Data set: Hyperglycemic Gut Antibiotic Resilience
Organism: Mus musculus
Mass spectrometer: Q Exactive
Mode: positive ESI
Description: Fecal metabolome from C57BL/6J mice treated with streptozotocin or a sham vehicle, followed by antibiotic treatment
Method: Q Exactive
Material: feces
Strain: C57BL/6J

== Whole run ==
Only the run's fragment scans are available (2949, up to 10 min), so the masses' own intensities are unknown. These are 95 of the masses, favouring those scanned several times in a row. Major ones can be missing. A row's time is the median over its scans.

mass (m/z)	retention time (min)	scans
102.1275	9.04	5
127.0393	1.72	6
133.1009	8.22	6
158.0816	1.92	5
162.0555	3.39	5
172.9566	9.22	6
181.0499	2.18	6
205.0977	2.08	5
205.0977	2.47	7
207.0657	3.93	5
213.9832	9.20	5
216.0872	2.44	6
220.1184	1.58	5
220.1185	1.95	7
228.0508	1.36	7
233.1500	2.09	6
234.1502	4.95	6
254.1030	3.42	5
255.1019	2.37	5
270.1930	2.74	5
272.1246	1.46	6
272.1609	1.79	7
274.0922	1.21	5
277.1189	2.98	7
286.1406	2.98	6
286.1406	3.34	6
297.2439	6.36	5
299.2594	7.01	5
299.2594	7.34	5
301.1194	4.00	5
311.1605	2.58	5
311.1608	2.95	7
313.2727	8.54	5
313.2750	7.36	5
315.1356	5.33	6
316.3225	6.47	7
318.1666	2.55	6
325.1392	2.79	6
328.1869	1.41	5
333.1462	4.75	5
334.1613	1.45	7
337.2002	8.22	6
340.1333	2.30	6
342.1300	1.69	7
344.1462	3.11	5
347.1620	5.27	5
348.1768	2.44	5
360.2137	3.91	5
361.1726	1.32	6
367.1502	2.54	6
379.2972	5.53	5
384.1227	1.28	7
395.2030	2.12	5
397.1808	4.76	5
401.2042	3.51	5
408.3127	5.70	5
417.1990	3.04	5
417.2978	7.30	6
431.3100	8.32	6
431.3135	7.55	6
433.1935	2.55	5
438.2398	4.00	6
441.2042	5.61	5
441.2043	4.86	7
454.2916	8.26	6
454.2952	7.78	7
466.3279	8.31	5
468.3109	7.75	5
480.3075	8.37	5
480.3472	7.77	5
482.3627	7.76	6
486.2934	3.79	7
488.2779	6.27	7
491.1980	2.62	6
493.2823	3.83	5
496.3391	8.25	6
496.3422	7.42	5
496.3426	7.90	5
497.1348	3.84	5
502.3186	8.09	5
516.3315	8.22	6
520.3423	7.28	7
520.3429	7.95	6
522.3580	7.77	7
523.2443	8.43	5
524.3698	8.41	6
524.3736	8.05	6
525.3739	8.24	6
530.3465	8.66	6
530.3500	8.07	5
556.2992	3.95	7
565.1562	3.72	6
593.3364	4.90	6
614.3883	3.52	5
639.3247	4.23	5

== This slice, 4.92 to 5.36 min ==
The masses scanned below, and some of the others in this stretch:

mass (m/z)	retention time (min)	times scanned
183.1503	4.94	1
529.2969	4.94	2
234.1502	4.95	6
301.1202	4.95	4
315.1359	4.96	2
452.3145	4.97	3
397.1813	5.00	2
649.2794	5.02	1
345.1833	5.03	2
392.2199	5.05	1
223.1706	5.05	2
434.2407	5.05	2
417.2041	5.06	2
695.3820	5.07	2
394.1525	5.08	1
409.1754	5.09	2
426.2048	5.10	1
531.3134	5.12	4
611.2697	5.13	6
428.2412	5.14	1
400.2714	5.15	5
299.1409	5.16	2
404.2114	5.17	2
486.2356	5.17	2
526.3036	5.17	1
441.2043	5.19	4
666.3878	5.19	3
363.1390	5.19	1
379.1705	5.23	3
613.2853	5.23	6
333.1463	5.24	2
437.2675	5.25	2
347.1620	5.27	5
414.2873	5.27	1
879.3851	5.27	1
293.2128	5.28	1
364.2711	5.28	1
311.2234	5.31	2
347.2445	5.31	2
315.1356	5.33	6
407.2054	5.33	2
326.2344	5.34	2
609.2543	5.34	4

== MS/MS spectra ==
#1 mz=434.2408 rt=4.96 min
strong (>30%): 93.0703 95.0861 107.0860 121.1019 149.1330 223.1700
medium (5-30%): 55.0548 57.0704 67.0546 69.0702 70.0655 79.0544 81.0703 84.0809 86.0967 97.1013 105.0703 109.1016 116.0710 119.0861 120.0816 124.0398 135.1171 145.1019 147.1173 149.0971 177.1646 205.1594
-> Likely formula C20H32O9 ([M+NH4]+, ion C20H36NO9+). Confidence 0.78.
Peaks:
- 223.1700 C14H23O2+
- 205.1594 C14H21O+
- 177.1646 C13H21+
- 149.1330 C11H17+
- 149.0971 C10H13O+
- 147.1173 C11H15+
- 145.1019 C11H13+
- 135.1171 C10H15+
- 121.1019 C9H13+
- 119.0861 C9H11+
- 109.1016 C8H13+
- 107.0860 C8H11+
- 105.0703 C8H9+
- 97.1013 C7H13+
- 95.0861 C7H11+
- 93.0703 C7H9+
- 81.0703 C6H9+
- 79.0544 C6H7+
- 69.0702 C5H9+
- 67.0546 C5H7+
- 57.0704 C4H9+
- 55.0548 C4H7+

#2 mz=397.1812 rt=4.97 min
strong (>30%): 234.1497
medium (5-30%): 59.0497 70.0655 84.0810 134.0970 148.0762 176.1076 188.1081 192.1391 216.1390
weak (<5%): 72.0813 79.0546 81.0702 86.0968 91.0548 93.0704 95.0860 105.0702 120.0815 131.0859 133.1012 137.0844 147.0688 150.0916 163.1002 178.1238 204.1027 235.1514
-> Best ion formula, uncertain: C19H29N2O5S+. Confidence 0.56.
Peaks:
- 234.1497 C14H20NO2+
- 216.1390 C14H18NO+
- 192.1391 C12H18NO+
- 188.1081 C12H14NO+
- 176.1076 C11H14NO+
- 148.0762 C9H10NO+
- 134.0970 C9H12N+
- 84.0810 C5H10N+
- 70.0655 C4H8N+
- 59.0497 C3H7O+

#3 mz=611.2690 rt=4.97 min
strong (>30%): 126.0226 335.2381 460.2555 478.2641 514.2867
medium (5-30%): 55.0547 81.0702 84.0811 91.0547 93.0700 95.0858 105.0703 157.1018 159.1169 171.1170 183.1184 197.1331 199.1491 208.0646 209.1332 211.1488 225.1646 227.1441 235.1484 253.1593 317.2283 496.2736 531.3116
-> Likely formula C26H43NO10S2 ([M+NH4]+, ion C26H47N2O10S2+). Confidence 0.84.
Peaks:
- 531.3116 C26H47N2O7S+ (SO3 lost)
- 514.2867 C26H44NO7S+ (H3NO3S lost)
- 227.1441 C16H19O+
- 225.1646 C17H21+
- 211.1488 C16H19+
- 208.0646 C7H14NO4S+
- 199.1491 C15H19+
- 197.1331 C15H17+
- 183.1184 C14H15+
- 171.1170 C13H15+
- 159.1169 C12H15+
- 157.1018 C12H13+
- 126.0226 C2H8NO3S+
- 105.0703 C8H9+
- 95.0858 C7H11+
- 93.0700 C7H9+
- 91.0547 C7H7+
- 84.0811 C5H10N+
- 81.0702 C6H9+
- 55.0547 C4H7+
Candidates for C26H43NO10S2 [M+NH4]+, with the chance of each:
- CC(CCC(=O)NCCS(=O)(=O)O)C1CCC2C3C(=O)CC4CC(OS(=O)(=O)O)CCC4(C)C3CC(O)C12C (in silico), p=6%
- CC(CCC(=O)NCCS(=O)(=O)O)C1CCC2C3C(OS(=O)(=O)O)CC4CC(=O)CCC4(C)C3CC(O)C12C (in silico), p=4%
- other, p=90%

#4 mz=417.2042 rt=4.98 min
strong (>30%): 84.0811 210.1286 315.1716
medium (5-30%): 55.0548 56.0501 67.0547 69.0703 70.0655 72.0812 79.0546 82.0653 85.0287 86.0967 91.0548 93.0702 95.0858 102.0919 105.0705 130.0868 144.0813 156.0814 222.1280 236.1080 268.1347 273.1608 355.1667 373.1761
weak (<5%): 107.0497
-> Best ion formula, uncertain: C22H29N2O6+. Confidence 0.75.
Peaks:
- 373.1761 C20H25N2O5+ (C2H4O lost)
- 355.1667 C20H23N2O4+ (C2H6O2 lost)
- 315.1716 C18H23N2O3+
- 273.1608 C16H21N2O2+
- 268.1347 C17H18NO2+
- 236.1080 C16H14NO+
- 222.1280 C16H16N+
- 210.1286 C15H16N+
- 156.0814 C11H10N+
- 144.0813 C10H10N+
- 130.0868 C6H12NO2+
- 107.0497 C7H7O+
- 105.0705 C8H9+
- 102.0919 C5H12NO+
- 95.0858 C7H11+
- 93.0702 C7H9+
- 91.0548 C7H7+
- 86.0967 C5H12N+
- 85.0287 C4H5O2+
- 84.0811 C5H10N+
- 82.0653 C5H8N+
- 79.0546 C6H7+
- 72.0812 C4H10N+
- 70.0655 C4H8N+
- 69.0703 C5H9+
- 67.0547 C5H7+
- 56.0501 C3H6N+
- 55.0548 C4H7+

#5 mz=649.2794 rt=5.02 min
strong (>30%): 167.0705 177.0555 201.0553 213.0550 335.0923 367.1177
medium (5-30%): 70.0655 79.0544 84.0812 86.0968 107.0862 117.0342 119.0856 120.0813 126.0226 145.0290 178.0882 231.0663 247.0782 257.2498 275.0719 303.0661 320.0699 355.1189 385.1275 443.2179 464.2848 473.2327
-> Likely formula C35H40N2O10 ([M+H]+, ion C35H41N2O10+). This scan alone may not settle the call. Confidence 0.79.
Peaks:
- 443.2179 C24H31N2O6+
- 355.1189 C20H19O6+
- 335.0923 C20H15O5+
- 303.0661 C19H11O4+
- 247.0782 C5H15N2O9+
- 231.0663 C13H11O4+
- 213.0550 C13H9O3+
- 201.0553 C12H9O3+
- 178.0882 C10H12NO2+
- 177.0555 C10H9O3+
- 167.0705 C9H11O3+
- 145.0290 C9H5O2+
- 120.0813 C8H10N+
- 119.0856 C9H11+
- 117.0342 C8H5O+
- 107.0862 C8H11+
- 86.0968 C5H12N+
- 84.0812 C5H10N+
- 79.0544 C6H7+
- 70.0655 C4H8N+

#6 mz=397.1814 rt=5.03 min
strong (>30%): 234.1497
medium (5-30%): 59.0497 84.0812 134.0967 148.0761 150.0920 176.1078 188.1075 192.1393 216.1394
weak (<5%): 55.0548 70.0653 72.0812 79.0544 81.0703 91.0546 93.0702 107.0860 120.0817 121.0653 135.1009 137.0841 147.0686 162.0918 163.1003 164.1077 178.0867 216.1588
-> Best ion formula, uncertain: C19H29N2O5S+. Confidence 0.56.
Peaks:
- 234.1497 C14H20NO2+
- 216.1394 C14H18NO+
- 192.1393 C12H18NO+
- 188.1075 C12H14NO+
- 176.1078 C11H14NO+
- 150.0920 C9H12NO+
- 148.0761 C9H10NO+
- 134.0967 C9H12N+
- 84.0812 C5H10N+
- 59.0497 C3H7O+

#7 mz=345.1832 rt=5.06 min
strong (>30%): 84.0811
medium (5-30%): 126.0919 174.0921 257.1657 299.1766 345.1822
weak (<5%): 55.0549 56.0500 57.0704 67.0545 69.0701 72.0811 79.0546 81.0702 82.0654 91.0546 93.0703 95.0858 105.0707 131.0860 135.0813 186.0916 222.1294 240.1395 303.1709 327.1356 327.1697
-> Best ion formula, uncertain: C19H25N2O4+. Confidence 0.54.
Peaks:
- 345.1822 precursor
- 303.1709 C17H23N2O3+ (C2H2O lost)
- 299.1766 C18H23N2O2+ (CH2O2 lost)
- 257.1657 C16H21N2O+ (C3H4O3 lost)
- 174.0921 C11H12NO+
- 126.0919 C7H12NO+
- 84.0811 C5H10N+

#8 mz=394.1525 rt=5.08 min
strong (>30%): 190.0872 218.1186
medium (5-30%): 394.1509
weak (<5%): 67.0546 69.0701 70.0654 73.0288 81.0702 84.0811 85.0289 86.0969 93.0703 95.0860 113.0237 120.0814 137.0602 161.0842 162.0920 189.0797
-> Likely formula C19H23NO8 ([M+H]+, ion C19H24NO8+). Confidence 0.87.
Peaks:
- 394.1509 precursor
- 218.1186 C13H16NO2+
- 190.0872 C11H12NO2+
- 84.0811 C5H10N+

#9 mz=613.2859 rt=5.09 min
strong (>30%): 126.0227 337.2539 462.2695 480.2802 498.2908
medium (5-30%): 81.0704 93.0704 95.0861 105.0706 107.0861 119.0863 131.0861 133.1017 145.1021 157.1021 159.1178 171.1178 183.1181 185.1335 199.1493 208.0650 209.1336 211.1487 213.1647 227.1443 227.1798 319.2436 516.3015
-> Tentatively 3-Sulfocholyltaurine, CC(CCC(=O)NCCS(=O)(=O)O)C1CCC2C3C(O)CC4CC(OS(=O)(=O)O)CCC4(C)C3CC(O)C12C or a related isomer (C26H45NO10S2, [M+NH4]+). Confidence 0.52. Likely class: Steroids and steroid derivatives.
Peaks:
- 516.3015 C26H46NO7S+ (H3NO3S lost)
- 498.2908 C23H48NO6S2+
- 227.1798 C17H23+
- 227.1443 C16H19O+
- 213.1647 C16H21+
- 211.1487 C16H19+
- 208.0650 C7H14NO4S+
- 199.1493 C15H19+
- 185.1335 C14H17+
- 183.1181 C14H15+
- 171.1178 C13H15+
- 159.1178 C12H15+
- 157.1021 C12H13+
- 145.1021 C11H13+
- 133.1017 C10H13+
- 131.0861 C10H11+
- 126.0227 C2H8NO3S+
- 119.0863 C9H11+
- 107.0861 C8H11+
- 105.0706 C8H9+
- 95.0861 C7H11+
- 93.0704 C7H9+
- 81.0704 C6H9+
Candidates for C26H45NO10S2 [M+NH4]+, with the chance of each:
- 3-Sulfocholyltaurine, CC(CCC(=O)NCCS(=O)(=O)O)C1CCC2C3C(O)CC4CC(OS(=O)(=O)O)CCC4(C)C3CC(O)C12C, p=26%
- CC(CCC(=O)NCCS(=O)(=O)O)C1CCC2C3C(OS(=O)(=O)O)CC4CC(O)CCC4(C)C3CC(O)C12C, p=16%
- other, p=58%

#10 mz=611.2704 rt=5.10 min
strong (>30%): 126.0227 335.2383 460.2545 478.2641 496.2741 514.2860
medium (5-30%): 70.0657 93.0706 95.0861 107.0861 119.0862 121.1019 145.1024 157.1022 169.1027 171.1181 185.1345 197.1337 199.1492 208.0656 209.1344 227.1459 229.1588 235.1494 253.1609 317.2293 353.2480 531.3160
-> Likely formula C26H43NO10S2 ([M+NH4]+, ion C26H47N2O10S2+). Confidence 0.84.
Peaks:
- 514.2860 C26H44NO7S+ (H3NO3S lost)
- 229.1588 C16H21O+
- 227.1459 C13H23OS+
- 209.1344 C16H17+
- 208.0656 C7H14NO4S+
- 199.1492 C15H19+
- 197.1337 C15H17+
- 185.1345 C14H17+
- 171.1181 C13H15+
- 169.1027 C13H13+
- 157.1022 C12H13+
- 145.1024 C11H13+
- 126.0227 C2H8NO3S+
- 121.1019 C9H13+
- 119.0862 C9H11+
- 107.0861 C8H11+
- 95.0861 C7H11+
- 93.0706 C7H9+
- 70.0657 C4H8N+
Candidates for C26H43NO10S2 [M+NH4]+, with the chance of each:
- CC(CCC(=O)NCCS(=O)(=O)O)C1CCC2C3C(=O)CC4CC(OS(=O)(=O)O)CCC4(C)C3CC(O)C12C (in silico), p=6%
- CC(CCC(=O)NCCS(=O)(=O)O)C1CCC2C3C(OS(=O)(=O)O)CC4CC(=O)CCC4(C)C3CC(O)C12C (in silico), p=4%
- other, p=90%

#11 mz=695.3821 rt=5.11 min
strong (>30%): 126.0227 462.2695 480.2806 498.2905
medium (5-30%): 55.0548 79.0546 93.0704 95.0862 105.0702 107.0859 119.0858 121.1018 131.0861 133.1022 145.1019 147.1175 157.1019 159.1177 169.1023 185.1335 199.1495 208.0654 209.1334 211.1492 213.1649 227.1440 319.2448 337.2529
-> Tentatively CC(CCC(=O)NCCS(=O)(=O)O)C1CCC2C3C(O)CC4CC(OC5OC(CO)C(O)C(O)C5O)CCC4(C)C3CC(O)C12C or a related isomer (C32H55NO12S, [M+NH4]+). Confidence 0.52. Likely class: Steroids and steroid derivatives.
Peaks:
- 480.2806 C22H42NO10+
- 462.2695 C22H40NO9+
- 227.1440 C16H19O+
- 213.1649 C16H21+
- 211.1492 C16H19+
- 208.0654 C7H14NO4S+
- 199.1495 C15H19+
- 185.1335 C14H17+
- 169.1023 C13H13+
- 159.1177 C12H15+
- 157.1019 C12H13+
- 147.1175 C11H15+
- 145.1019 C11H13+
- 133.1022 C10H13+
- 131.0861 C10H11+
- 126.0227 C2H8NO3S+
- 121.1018 C9H13+
- 119.0858 C9H11+
- 107.0859 C8H11+
- 105.0702 C8H9+
- 95.0862 C7H11+
- 93.0704 C7H9+
- 79.0546 C6H7+
- 55.0548 C4H7+
Candidates for C32H55NO12S [M+NH4]+, with the chance of each:
- CC(CCC(=O)NCCS(=O)(=O)O)C1CCC2C3C(O)CC4CC(OC5OC(CO)C(O)C(O)C5O)CCC4(C)C3CC(O)C12C, p=20%
- other, p=80%

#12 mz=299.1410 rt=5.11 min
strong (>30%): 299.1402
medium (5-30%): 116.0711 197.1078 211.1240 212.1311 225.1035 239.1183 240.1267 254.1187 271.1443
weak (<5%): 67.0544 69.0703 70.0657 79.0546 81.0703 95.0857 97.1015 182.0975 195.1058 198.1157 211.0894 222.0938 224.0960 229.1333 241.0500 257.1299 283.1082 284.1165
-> Likely formula C17H18N2O3 ([M+H]+, ion C17H19N2O3+). Confidence 0.77.
Peaks:
- 299.1402 precursor
- 284.1165 C16H16N2O3+•
- 283.1082 C16H15N2O3+ (CH4 lost)
- 271.1443 C16H19N2O2+ (CO lost)
- 257.1299 C15H17N2O2+ (C2H2O lost)
- 254.1187 C16H16NO2+ (CH3NO lost)
- 240.1267 C15H16N2O+•
- 239.1183 C15H15N2O+ (C2H4O2 lost)
- 229.1333 C14H17N2O+ (C3H2O2 lost)
- 225.1035 C14H13N2O+ (C3H6O2 lost)
- 224.0960 C14H12N2O+•
- 222.0938 C15H12NO+ (C2H7NO2 lost)
- 212.1311 C14H16N2+•
- 211.1240 C14H15N2+ (C3H4O3 lost)
- 198.1157 C13H14N2+•
- 197.1078 C13H13N2+
- 195.1058 C14H13N+•
- 182.0975 C13H12N+
- 116.0711 C5H10NO2+
- 97.1015 C7H13+
- 95.0857 C7H11+
- 81.0703 C6H9+
- 79.0546 C6H7+
- 70.0657 C4H8N+
- 69.0703 C5H9+
- 67.0544 C5H7+

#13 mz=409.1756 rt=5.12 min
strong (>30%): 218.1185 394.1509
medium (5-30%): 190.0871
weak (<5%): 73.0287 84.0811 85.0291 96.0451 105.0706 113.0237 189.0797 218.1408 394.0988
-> Best ion formula, uncertain: C23H25N2O5+. This ion alone may not settle the call. Confidence 0.67.
Peaks:
- 394.1509 C22H22N2O5+•
- 218.1185 C13H16NO2+
- 190.0871 C11H12NO2+

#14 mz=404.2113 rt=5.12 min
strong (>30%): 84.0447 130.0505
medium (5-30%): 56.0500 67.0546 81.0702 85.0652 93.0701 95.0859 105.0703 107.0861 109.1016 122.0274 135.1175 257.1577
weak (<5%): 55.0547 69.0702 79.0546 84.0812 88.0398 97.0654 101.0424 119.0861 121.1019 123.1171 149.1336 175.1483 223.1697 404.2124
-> Best ion formula, uncertain: C22H30NO6+. This spectrum alone may not be enough to confirm it. Confidence 0.63.
Peaks:
- 404.2124 precursor
- 175.1483 C13H19+
- 135.1175 C10H15+
- 119.0861 C9H11+
- 109.1016 C8H13+
- 107.0861 C8H11+
- 105.0703 C8H9+
- 95.0859 C7H11+
- 93.0701 C7H9+
- 85.0652 C5H9O+
- 81.0702 C6H9+
- 69.0702 C5H9+
- 67.0546 C5H7+

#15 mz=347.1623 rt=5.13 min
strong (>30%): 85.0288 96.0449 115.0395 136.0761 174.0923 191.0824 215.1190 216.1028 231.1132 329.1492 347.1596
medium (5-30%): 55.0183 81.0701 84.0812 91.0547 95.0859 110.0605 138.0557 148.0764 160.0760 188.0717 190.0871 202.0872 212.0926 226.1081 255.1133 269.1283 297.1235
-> Best ion formula, uncertain: C18H23N2O5+. Confidence 0.75.
Peaks:
- 347.1596 precursor
- 329.1492 C18H21N2O4+ (H2O lost)
- 297.1235 C17H17N2O3+
- 269.1283 C16H17N2O2+ (C2H6O3 lost)
- 255.1133 C15H15N2O2+ (C3H8O3 lost)
- 231.1132 C13H15N2O2+
- 226.1081 C11H16NO4+
- 216.1028 C13H14NO2+
- 215.1190 C13H15N2O+
- 212.0926 C10H14NO4+
- 202.0872 C12H12NO2+
- 191.0824 C10H11N2O2+
- 190.0871 C11H12NO2+
- 188.0717 C11H10NO2+
- 174.0923 C11H12NO+
- 160.0760 C10H10NO+
- 148.0764 C9H10NO+
- 138.0557 C7H8NO2+
- 136.0761 C8H10NO+
- 115.0395 C5H7O3+
- 110.0605 C6H8NO+
- 96.0449 C5H6NO+
- 95.0859 C7H11+
- 91.0547 C7H7+
- 85.0288 C4H5O2+
- 84.0812 C5H10N+
- 81.0701 C6H9+
- 55.0183 C3H3O+

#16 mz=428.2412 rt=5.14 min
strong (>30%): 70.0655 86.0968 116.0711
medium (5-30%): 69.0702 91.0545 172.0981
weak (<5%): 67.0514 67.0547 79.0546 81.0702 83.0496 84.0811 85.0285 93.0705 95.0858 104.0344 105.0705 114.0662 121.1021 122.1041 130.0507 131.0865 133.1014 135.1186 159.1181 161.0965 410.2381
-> Fragments with one fitting formula: 116.0711 C5H10NO2+, 91.0545 C7H7+, 86.0968 C5H12N+, 70.0655 C4H8N+, 69.0702 C5H9+. Often a marker: 86.0968 (leucine or isoleucine immonium), 70.0655 (proline immonium); isomers are possible. Ranked ion formulas (unconfirmed): C20H34N3O7+ 0.16.

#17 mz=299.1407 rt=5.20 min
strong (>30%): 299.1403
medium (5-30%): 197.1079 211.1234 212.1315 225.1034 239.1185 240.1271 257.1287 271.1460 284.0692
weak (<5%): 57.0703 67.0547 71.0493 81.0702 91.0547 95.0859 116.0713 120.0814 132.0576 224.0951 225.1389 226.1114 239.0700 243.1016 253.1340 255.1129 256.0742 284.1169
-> Likely formula C17H18N2O3 ([M+H]+, ion C17H19N2O3+). Confidence 0.76.
Peaks:
- 299.1403 precursor
- 284.1169 C16H16N2O3+•
- 271.1460 C16H19N2O2+ (CO lost)
- 257.1287 C15H17N2O2+ (C2H2O lost)
- 255.1129 C15H15N2O2+ (C2H4O lost)
- 253.1340 C16H17N2O+ (CH2O2 lost)
- 243.1016 C15H15O3+ (C2H4N2 lost)
- 240.1271 C15H16N2O+•
- 239.1185 C15H15N2O+ (C2H4O2 lost)
- 239.0700 C15H11O3+ (C2H8N2 lost)
- 226.1114 C14H14N2O+•
- 225.1389 C15H17N2+ (C2H2O3 lost)
- 225.1034 C14H13N2O+ (C3H6O2 lost)
- 224.0951 C14H12N2O+•
- 212.1315 C14H16N2+•
- 211.1234 C14H15N2+ (C3H4O3 lost)
- 197.1079 C13H13N2+
- 132.0576 C9H8O+•
- 120.0814 C8H10N+
- 116.0713 C5H10NO2+
- 95.0859 C7H11+
- 91.0547 C7H7+
- 81.0702 C6H9+
- 71.0493 C4H7O+
- 67.0547 C5H7+
- 57.0703 C4H9+

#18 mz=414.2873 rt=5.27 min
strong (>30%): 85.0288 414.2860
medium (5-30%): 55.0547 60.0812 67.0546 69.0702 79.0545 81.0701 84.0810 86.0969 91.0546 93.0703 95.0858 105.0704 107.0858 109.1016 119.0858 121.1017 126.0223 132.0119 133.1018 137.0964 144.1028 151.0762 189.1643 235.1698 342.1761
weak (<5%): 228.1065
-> Level 3: CAR 15:2;O2 | C22H39NO6 | [M+H]+. The places of the oxygens and of any double bond are not determined.
Peaks:
- 414.2860 precursor
- 235.1698 C15H23O2+
- 189.1643 C14H21+
- 151.0762 C9H11O2+
- 144.1028 C7H14NO2+
- 137.0964 C9H13O+
- 133.1018 C10H13+
- 121.1017 C9H13+
- 119.0858 C9H11+
- 109.1016 C8H13+
- 107.0858 C8H11+
- 105.0704 C8H9+
- 95.0858 C7H11+
- 93.0703 C7H9+
- 91.0546 C7H7+
- 86.0969 C5H12N+
- 85.0288 C4H5O2+
- 84.0810 C5H10N+
- 81.0701 C6H9+
- 79.0545 C6H7+
- 69.0702 C5H9+
- 67.0546 C5H7+
- 60.0812 C3H10N+
- 55.0547 C4H7+

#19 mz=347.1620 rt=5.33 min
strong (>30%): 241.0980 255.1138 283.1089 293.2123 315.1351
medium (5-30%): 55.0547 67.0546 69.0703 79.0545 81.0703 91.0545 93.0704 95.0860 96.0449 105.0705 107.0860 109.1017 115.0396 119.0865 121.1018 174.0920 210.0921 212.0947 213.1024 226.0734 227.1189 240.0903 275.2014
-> Best ion formula, uncertain: C18H28KO4+. This ion alone may not settle the call. Confidence 0.63.
Peaks:
- 315.1351 C17H24KO3+ (CH4O lost)
- 283.1089 C16H20KO2+
- 255.1138 C15H20KO+ (C3H8O3 lost)
- 240.0903 C14H17KO+•
- 227.1189 C14H20K+
- 121.1018 C9H13+
- 119.0865 C9H11+
- 115.0396 C5H7O3+
- 109.1017 C8H13+
- 107.0860 C8H11+
- 105.0705 C8H9+
- 95.0860 C7H11+
- 93.0704 C7H9+
- 91.0545 C7H7+
- 81.0703 C6H9+
- 79.0545 C6H7+
- 69.0703 C5H9+
- 67.0546 C5H7+
- 55.0547 C4H7+

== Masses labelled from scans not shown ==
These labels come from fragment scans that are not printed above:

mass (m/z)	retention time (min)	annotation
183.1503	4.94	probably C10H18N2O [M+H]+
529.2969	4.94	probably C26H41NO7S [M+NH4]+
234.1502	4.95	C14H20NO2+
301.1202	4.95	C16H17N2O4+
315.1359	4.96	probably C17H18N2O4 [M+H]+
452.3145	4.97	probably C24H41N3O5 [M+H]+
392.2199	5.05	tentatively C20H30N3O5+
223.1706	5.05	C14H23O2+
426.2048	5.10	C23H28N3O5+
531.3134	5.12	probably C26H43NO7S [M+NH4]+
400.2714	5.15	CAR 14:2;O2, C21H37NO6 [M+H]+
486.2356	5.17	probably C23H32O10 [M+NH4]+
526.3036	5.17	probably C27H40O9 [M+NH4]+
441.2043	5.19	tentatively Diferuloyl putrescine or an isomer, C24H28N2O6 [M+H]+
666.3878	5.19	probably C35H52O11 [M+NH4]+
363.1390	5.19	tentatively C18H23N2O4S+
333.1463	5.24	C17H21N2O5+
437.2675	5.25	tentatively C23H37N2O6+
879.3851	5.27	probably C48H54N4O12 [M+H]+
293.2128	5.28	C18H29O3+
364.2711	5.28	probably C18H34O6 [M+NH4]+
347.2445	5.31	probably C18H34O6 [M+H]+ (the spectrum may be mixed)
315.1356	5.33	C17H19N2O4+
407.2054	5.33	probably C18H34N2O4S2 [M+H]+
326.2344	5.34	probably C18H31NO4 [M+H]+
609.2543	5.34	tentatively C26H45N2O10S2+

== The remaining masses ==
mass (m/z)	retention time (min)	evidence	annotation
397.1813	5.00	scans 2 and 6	tentatively C19H29N2O5S+
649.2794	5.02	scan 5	probably C35H40N2O10 [M+H]+
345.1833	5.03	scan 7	tentatively C19H25N2O4+
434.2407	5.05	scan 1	probably C20H32O9 [M+NH4]+
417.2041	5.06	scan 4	tentatively C22H29N2O6+
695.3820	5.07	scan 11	tentatively CC(CCC(=O)NCCS(=O)(=O)O)C1CCC2C3C(O)CC4CC(OC5OC(CO)C(O)C(O)C5O)CCC4(C)C3CC(O)C12C or an isomer, C32H55NO12S [M+NH4]+
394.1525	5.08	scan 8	probably C19H23NO8 [M+H]+
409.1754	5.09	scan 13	tentatively C23H25N2O5+
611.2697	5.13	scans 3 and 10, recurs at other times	probably C26H43NO10S2 [M+NH4]+ (perhaps background, or a peak's tail)
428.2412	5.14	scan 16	unlabelled
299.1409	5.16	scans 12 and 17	probably C17H18N2O3 [M+H]+
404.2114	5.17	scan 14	tentatively C22H30NO6+
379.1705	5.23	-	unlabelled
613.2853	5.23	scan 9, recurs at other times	tentatively 3-Sulfocholyltaurine or an isomer, C26H45NO10S2 [M+NH4]+ (perhaps background, or a peak's tail)
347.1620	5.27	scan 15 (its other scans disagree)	tentatively C18H23N2O5+
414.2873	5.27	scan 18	CAR 15:2;O2, C22H39NO6 [M+H]+
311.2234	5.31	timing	probably [M+H-2H2O]+ of the molecule that gives 347.2445 (C18H34O6)

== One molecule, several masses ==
- At 5.31 min, 2 masses probably come from one molecule, C18H34O6: 347.2445 [M+H]+ and 311.2234 [M+H-2H2O]+.